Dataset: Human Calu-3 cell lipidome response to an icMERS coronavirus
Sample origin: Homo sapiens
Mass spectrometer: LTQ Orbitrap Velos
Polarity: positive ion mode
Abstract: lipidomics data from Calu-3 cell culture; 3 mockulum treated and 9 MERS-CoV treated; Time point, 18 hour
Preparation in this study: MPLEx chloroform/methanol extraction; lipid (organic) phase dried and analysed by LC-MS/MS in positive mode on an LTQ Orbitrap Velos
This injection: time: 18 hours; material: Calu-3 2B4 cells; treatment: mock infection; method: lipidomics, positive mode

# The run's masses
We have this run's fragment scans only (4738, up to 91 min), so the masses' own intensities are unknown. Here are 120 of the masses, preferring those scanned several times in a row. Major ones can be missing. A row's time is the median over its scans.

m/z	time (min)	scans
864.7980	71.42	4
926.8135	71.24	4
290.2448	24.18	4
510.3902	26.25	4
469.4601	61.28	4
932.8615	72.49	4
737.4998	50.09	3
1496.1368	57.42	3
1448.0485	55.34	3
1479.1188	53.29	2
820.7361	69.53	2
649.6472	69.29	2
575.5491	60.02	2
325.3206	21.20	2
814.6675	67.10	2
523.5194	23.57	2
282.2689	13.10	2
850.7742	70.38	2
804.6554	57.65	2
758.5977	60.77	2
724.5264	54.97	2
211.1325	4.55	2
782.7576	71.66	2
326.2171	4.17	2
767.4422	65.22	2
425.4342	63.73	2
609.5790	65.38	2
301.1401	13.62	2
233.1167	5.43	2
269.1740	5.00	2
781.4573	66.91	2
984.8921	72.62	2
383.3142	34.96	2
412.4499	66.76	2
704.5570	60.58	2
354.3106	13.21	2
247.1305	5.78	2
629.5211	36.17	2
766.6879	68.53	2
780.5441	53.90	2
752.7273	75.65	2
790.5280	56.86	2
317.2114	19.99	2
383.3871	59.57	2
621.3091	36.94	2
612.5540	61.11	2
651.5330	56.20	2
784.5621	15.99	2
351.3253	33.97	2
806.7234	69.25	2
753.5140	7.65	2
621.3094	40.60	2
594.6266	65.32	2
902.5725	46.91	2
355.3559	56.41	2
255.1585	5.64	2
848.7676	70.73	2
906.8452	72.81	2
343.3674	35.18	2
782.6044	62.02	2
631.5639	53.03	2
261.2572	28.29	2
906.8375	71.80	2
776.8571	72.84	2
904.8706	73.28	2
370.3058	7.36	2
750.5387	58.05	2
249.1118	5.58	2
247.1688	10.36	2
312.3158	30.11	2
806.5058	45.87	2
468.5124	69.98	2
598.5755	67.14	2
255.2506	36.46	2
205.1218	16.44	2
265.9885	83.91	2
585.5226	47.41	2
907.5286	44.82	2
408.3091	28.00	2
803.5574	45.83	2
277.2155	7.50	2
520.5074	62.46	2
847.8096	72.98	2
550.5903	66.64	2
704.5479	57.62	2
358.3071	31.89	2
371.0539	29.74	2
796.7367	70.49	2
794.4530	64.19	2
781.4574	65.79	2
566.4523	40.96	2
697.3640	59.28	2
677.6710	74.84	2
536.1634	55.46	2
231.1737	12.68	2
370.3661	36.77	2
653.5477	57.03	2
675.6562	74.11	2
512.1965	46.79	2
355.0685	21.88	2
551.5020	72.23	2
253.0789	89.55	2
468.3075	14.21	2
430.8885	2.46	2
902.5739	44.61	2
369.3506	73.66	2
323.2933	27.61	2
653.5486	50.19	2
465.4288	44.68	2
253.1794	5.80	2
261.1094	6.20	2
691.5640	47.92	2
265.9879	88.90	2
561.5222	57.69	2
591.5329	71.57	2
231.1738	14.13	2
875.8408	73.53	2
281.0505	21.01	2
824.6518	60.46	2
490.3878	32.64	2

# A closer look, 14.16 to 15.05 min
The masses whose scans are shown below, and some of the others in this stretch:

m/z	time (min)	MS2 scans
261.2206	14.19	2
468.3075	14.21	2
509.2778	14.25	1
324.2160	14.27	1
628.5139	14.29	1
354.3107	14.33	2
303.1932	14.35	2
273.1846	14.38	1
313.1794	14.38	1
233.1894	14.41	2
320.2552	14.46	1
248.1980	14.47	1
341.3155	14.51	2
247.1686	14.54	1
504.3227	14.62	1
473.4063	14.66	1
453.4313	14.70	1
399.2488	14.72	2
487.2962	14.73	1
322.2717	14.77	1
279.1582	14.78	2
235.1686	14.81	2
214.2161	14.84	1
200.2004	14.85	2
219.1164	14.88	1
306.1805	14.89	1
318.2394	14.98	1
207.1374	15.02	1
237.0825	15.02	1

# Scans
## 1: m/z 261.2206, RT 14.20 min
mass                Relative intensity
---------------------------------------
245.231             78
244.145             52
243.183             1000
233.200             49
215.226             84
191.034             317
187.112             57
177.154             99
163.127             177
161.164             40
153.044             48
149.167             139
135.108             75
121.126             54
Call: Ion formula C18H29O+; adduct and structure open. This scan alone may not settle the call. Some main peaks are unassigned, so the spectrum may be mixed.

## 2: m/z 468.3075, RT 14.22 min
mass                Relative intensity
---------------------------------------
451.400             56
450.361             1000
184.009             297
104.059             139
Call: Best ion formula, uncertain: C22H47NO7P+. This scan alone may not settle the call. Some main peaks are unassigned, so the spectrum may be mixed.

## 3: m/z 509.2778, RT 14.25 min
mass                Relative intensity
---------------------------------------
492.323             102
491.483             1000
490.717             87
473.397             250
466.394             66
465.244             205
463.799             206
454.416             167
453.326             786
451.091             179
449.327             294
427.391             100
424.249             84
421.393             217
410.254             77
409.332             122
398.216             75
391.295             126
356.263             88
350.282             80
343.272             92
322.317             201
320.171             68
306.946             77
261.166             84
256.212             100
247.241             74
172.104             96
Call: Ion formula C29H43NaO4P+; adduct and structure open. This ion alone may not settle the call. Some main peaks are unassigned, so the spectrum may be mixed.

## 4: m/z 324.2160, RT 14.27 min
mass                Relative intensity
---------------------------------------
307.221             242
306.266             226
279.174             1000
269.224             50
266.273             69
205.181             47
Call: Best ion formula, uncertain: C18H30NO4+. Some main peaks are unassigned, so the spectrum may be mixed.

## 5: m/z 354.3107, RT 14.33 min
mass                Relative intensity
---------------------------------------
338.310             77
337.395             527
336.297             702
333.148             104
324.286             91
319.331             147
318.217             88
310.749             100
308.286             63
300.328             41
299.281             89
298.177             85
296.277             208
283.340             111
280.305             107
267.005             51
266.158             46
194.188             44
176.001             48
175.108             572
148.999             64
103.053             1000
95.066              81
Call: Likely siloxane background ion. This scan alone may not settle the call.

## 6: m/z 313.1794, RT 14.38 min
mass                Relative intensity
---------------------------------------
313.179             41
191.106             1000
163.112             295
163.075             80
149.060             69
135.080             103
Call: Ion formula C20H25O3+; adduct and structure open.
Peak formulas, by exact mass: m/z 313.179 C20H25O3+ precursor; m/z 191.106 C12H15O2+; m/z 163.112 C11H15O+; m/z 163.075 C10H11O2+; m/z 149.060 C9H9O2+; m/z 135.080 C9H11O+

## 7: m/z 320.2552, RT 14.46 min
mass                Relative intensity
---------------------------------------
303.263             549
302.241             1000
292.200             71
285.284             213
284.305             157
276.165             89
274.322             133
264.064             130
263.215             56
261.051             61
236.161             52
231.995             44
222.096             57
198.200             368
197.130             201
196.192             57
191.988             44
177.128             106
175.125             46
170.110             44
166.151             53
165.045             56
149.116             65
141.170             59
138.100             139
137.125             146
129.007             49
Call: Ion formula C18H35NNaO2+; adduct and structure open. This ion alone may not settle the call.

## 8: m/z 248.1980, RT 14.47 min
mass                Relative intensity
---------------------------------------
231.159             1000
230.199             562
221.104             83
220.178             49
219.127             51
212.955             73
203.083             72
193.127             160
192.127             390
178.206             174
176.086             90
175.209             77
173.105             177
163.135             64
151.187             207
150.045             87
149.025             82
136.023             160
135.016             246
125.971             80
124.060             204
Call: Ion formula C14H27NNaO+; adduct and structure open. This ion alone may not settle the call. Some main peaks are unassigned, so the spectrum may be mixed.

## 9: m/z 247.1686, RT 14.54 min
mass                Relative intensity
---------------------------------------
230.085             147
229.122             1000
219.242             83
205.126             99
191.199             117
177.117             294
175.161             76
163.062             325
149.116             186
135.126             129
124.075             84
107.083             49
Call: Ion formula C16H23O2+; adduct and structure open. This scan alone may not settle the call. Some main peaks are unassigned, so the spectrum may be mixed.

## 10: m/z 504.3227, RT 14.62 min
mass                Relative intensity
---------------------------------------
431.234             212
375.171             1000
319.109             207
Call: Likely formula C29H43O4P ([M+NH4]+, ion C29H47NO4P+).
Peak formulas, by exact mass: m/z 431.234 C25H36O4P+; m/z 375.171 C21H28O4P+; m/z 319.109 C17H20O4P+
Ranked candidates for C29H43O4P [M+NH4]+: CC(C)(C)c1cc2c(c(C(C)(C)C)c1)OP(=O)(O)Oc1c(cc(C(C)(C)C)cc1C(C)(C)C)C2: 36%; none of these: 64%

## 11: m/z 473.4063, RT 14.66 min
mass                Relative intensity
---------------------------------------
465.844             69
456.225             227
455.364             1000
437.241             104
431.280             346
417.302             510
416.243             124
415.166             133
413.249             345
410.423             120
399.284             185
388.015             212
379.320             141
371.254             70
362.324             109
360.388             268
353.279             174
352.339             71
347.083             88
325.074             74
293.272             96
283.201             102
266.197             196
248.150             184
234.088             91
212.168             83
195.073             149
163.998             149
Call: Best ion formula, uncertain: C28H54N2NaO2+. This ion alone may not settle the call. Some main peaks are unassigned, so the spectrum may be mixed.

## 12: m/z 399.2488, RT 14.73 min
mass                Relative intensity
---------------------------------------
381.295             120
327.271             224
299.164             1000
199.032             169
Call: Best ion formula, uncertain: C18H40O7P+. This scan alone may not settle the call.

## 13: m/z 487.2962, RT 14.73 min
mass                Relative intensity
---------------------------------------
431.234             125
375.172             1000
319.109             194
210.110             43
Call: Tentatively CC(C)(C)c1cc2c(c(C(C)(C)C)c1)OP(=O)(O)Oc1c(cc(C(C)(C)C)cc1C(C)(C)C)C2 (C29H43O4P, [M+H]+).
Peak formulas, by exact mass: m/z 431.234 C25H36O4P+; m/z 375.172 C21H28O4P+; m/z 319.109 C17H20O4P+
Ranked candidates for C29H43O4P [M+H]+: CC(C)(C)c1cc2c(c(C(C)(C)C)c1)OP(=O)(O)Oc1c(cc(C(C)(C)C)cc1C(C)(C)C)C2: 53%; CC(C)(C)c1ccc2c(C(C)(C)C)c1Cc1c(C(C)(C)C)ccc(c1C(C)(C)C)OP(=O)(O)O2: 4%; COP1(=O)Oc2c(cc(C(C)(C)C)cc2C(C)(C)C)-c2cc(C(C)(C)C)cc(C(C)(C)C)c2O1: 4%; CC(C)(C)c1cc2c(c(C(C)(C)C)c1)Cc1c(cc(C(C)(C)C)cc1C(C)(C)C)OP(=O)(O)O2: 4%; none of these: 35%

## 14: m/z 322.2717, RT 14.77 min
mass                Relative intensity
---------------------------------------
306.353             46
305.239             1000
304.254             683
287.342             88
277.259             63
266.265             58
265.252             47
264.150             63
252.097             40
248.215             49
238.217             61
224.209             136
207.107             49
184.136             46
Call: Best ion formula, uncertain: C20H36NO2+. This scan alone may not settle the call. Some main peaks are unassigned, so the spectrum may be mixed.

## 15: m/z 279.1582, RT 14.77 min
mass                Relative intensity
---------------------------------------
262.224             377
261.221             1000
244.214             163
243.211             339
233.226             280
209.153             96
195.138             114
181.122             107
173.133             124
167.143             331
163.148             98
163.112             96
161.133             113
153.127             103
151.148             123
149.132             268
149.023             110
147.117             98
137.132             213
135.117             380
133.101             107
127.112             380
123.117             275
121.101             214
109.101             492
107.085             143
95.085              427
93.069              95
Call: Likely formula C16H22O4 ([M+H]+, ion C16H23O4+).
Peak formulas, by exact mass: m/z 209.153 C13H21O2+; m/z 195.138 C12H19O2+; m/z 181.122 C11H17O2+; m/z 173.133 C13H17+; m/z 167.143 C11H19O+; m/z 163.148 C12H19+; m/z 163.112 C11H15O+; m/z 161.133 C12H17+; m/z 153.127 C10H17O+; m/z 151.148 C11H19+; m/z 149.132 C11H17+; m/z 149.023 C8H5O3+; m/z 147.117 C11H15+; m/z 137.132 C10H17+; m/z 135.117 C10H15+; m/z 133.101 C10H13+; m/z 127.112 C8H15O+; m/z 123.117 C9H15+; m/z 121.101 C9H13+; m/z 109.101 C8H13+; m/z 107.085 C8H11+; m/z 95.085 C7H11+; m/z 93.069 C7H9+
Ranked candidates for C16H22O4 [M+H]+: Dibutyl phthalate, CCCCOC(=O)c1ccccc1C(=O)OCCCC: 8%; Diisobutyl phthalate, CC(C)COC(=O)c1ccccc1C(=O)OCC(C)C: 4%; none of these: 88%

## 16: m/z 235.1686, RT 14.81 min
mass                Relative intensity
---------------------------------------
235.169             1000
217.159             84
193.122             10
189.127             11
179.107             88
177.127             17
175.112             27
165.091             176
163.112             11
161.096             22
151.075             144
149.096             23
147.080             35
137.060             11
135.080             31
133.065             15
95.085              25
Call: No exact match. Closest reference: Cashmeran, CC1C(C)(C)C2=C(C(=O)CCC2)C1(C)C ([M+H]+ 207.1743), shifted by +27.9949 (+CO). Likely C15H22O2, observed as [M+H]+. The link is tentative.
Peak formulas, by exact mass: m/z 235.169 C15H23O2+ precursor; m/z 217.159 C15H21O+; m/z 193.122 C12H17O2+; m/z 189.127 C13H17O+; m/z 179.107 C11H15O2+; m/z 177.127 C12H17O+; m/z 175.112 C12H15O+; m/z 165.091 C10H13O2+; m/z 163.112 C11H15O+; m/z 161.096 C11H13O+; m/z 151.075 C9H11O2+; m/z 149.096 C10H13O+; m/z 147.080 C10H11O+; m/z 137.060 C8H9O2+; m/z 135.080 C9H11O+; m/z 133.065 C9H9O+; m/z 95.085 C7H11+

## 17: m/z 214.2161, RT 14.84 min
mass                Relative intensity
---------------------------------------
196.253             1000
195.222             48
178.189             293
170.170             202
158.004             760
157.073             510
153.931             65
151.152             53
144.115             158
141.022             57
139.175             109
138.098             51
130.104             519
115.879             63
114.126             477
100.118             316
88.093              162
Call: Best ion formula, uncertain: C13H28NO+. This scan alone may not settle the call. Some main peaks are unassigned, so the spectrum may be mixed.

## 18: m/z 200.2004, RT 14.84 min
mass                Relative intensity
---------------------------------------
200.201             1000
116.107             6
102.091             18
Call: Likely formula C12H25NO ([M+H]+, ion C12H26NO+).
Peak formulas, by exact mass: m/z 200.201 C12H26NO+ precursor; m/z 116.107 C6H14NO+; m/z 102.091 C5H12NO+
Ranked candidates for C12H25NO [M+H]+: Dodecanamide, CCCCCCCCCCCC(N)=O: 16%; N,N-Dimethyldecanamide, CCCCCCCCCC(=O)N(C)C: 5%; none of these: 79%

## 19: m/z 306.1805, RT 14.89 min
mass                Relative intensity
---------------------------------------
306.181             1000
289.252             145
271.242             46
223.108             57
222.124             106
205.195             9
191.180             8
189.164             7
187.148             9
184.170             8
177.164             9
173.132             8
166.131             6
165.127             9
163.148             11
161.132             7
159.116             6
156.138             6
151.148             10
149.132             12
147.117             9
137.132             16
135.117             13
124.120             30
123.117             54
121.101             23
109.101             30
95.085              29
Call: Best ion formula, uncertain: C16H24N3O3+. This scan alone may not settle the call.
Peak formulas, by exact mass: m/z 306.181 C16H24N3O3+ precursor; m/z 223.108 C11H15N2O3+; m/z 222.124 C11H16N3O2+; m/z 191.180 C14H23+; m/z 189.164 C14H21+; m/z 187.148 C14H19+; m/z 177.164 C13H21+; m/z 173.132 C13H17+; m/z 165.127 C11H17O+; m/z 163.148 C12H19+; m/z 161.132 C12H17+; m/z 159.116 C12H15+; m/z 156.138 C9H18NO+; m/z 151.148 C11H19+; m/z 149.132 C11H17+; m/z 147.117 C11H15+; m/z 137.132 C10H17+; m/z 135.117 C10H15+; m/z 123.117 C9H15+; m/z 121.101 C9H13+; m/z 109.101 C8H13+; m/z 95.085 C7H11+

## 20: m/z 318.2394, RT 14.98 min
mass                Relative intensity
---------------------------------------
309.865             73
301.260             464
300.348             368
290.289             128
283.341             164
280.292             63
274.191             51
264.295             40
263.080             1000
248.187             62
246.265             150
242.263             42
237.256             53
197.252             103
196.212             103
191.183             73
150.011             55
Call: Ion formula C18H33NNaO2+; adduct and structure open. This ion alone may not settle the call. Some main peaks are unassigned, so the spectrum may be mixed.

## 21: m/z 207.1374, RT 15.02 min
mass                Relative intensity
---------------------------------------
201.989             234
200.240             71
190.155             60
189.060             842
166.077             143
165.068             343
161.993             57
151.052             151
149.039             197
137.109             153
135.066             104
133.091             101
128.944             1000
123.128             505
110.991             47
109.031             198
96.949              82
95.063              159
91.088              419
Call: Ion formula C13H19O2+; adduct and structure open. This scan alone may not settle the call. Some main peaks are unassigned, so the spectrum may be mixed.

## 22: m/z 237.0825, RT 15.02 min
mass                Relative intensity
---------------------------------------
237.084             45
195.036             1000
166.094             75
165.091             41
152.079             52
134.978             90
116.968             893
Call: Likely inorganic or metal-containing ion.

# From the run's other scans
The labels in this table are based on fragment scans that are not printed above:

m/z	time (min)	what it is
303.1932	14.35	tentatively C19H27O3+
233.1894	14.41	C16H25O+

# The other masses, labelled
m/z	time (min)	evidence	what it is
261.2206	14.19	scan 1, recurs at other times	probably C18H29O+ (the spectrum may be mixed) (perhaps background, or a peak's tail)
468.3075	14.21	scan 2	tentatively C22H47NO7P+ (the spectrum may be mixed)
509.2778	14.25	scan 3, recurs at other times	probably C29H43NaO4P+ (the spectrum may be mixed) (perhaps background, or a peak's tail)
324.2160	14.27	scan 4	tentatively C18H30NO4+ (the spectrum may be mixed)
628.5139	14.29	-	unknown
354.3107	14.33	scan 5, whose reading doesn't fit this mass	unknown
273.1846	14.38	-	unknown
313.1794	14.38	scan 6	C20H25O3+
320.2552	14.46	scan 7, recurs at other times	probably C18H35NNaO2+ (perhaps background, or a peak's tail)
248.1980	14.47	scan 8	probably C14H27NNaO+ (the spectrum may be mixed)
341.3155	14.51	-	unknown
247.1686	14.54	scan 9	probably C16H23O2+ (the spectrum may be mixed)
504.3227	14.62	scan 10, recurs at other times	probably C29H43O4P [M+NH4]+ (perhaps background, or a peak's tail)
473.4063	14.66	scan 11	tentatively C28H54N2NaO2+ (the spectrum may be mixed)
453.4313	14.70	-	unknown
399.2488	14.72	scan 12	tentatively C18H40O7P+
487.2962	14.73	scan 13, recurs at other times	tentatively CC(C)(C)c1cc2c(c(C(C)(C)C)c1)OP(=O)(O)Oc1c(cc(C(C)(C)C)cc1C(C)(C)C)C2, C29H43O4P [M+H]+, usually a lab contaminant (perhaps background, or a peak's tail)
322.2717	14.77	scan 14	tentatively C20H36NO2+ (the spectrum may be mixed)
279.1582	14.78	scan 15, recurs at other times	probably C16H22O4 [M+H]+ (perhaps background, or a peak's tail)
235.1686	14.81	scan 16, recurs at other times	probably C15H22O2 [M+H]+ (perhaps background, or a peak's tail)
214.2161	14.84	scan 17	tentatively C13H28NO+ (the spectrum may be mixed)
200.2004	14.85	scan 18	probably C12H25NO [M+H]+
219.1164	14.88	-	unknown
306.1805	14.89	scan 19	tentatively C16H24N3O3+
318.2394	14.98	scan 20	probably C18H33NNaO2+ (the spectrum may be mixed)
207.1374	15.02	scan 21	probably C13H19O2+ (the spectrum may be mixed)
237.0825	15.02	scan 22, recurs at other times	probably an inorganic or metal-containing ion (perhaps background, or a peak's tail)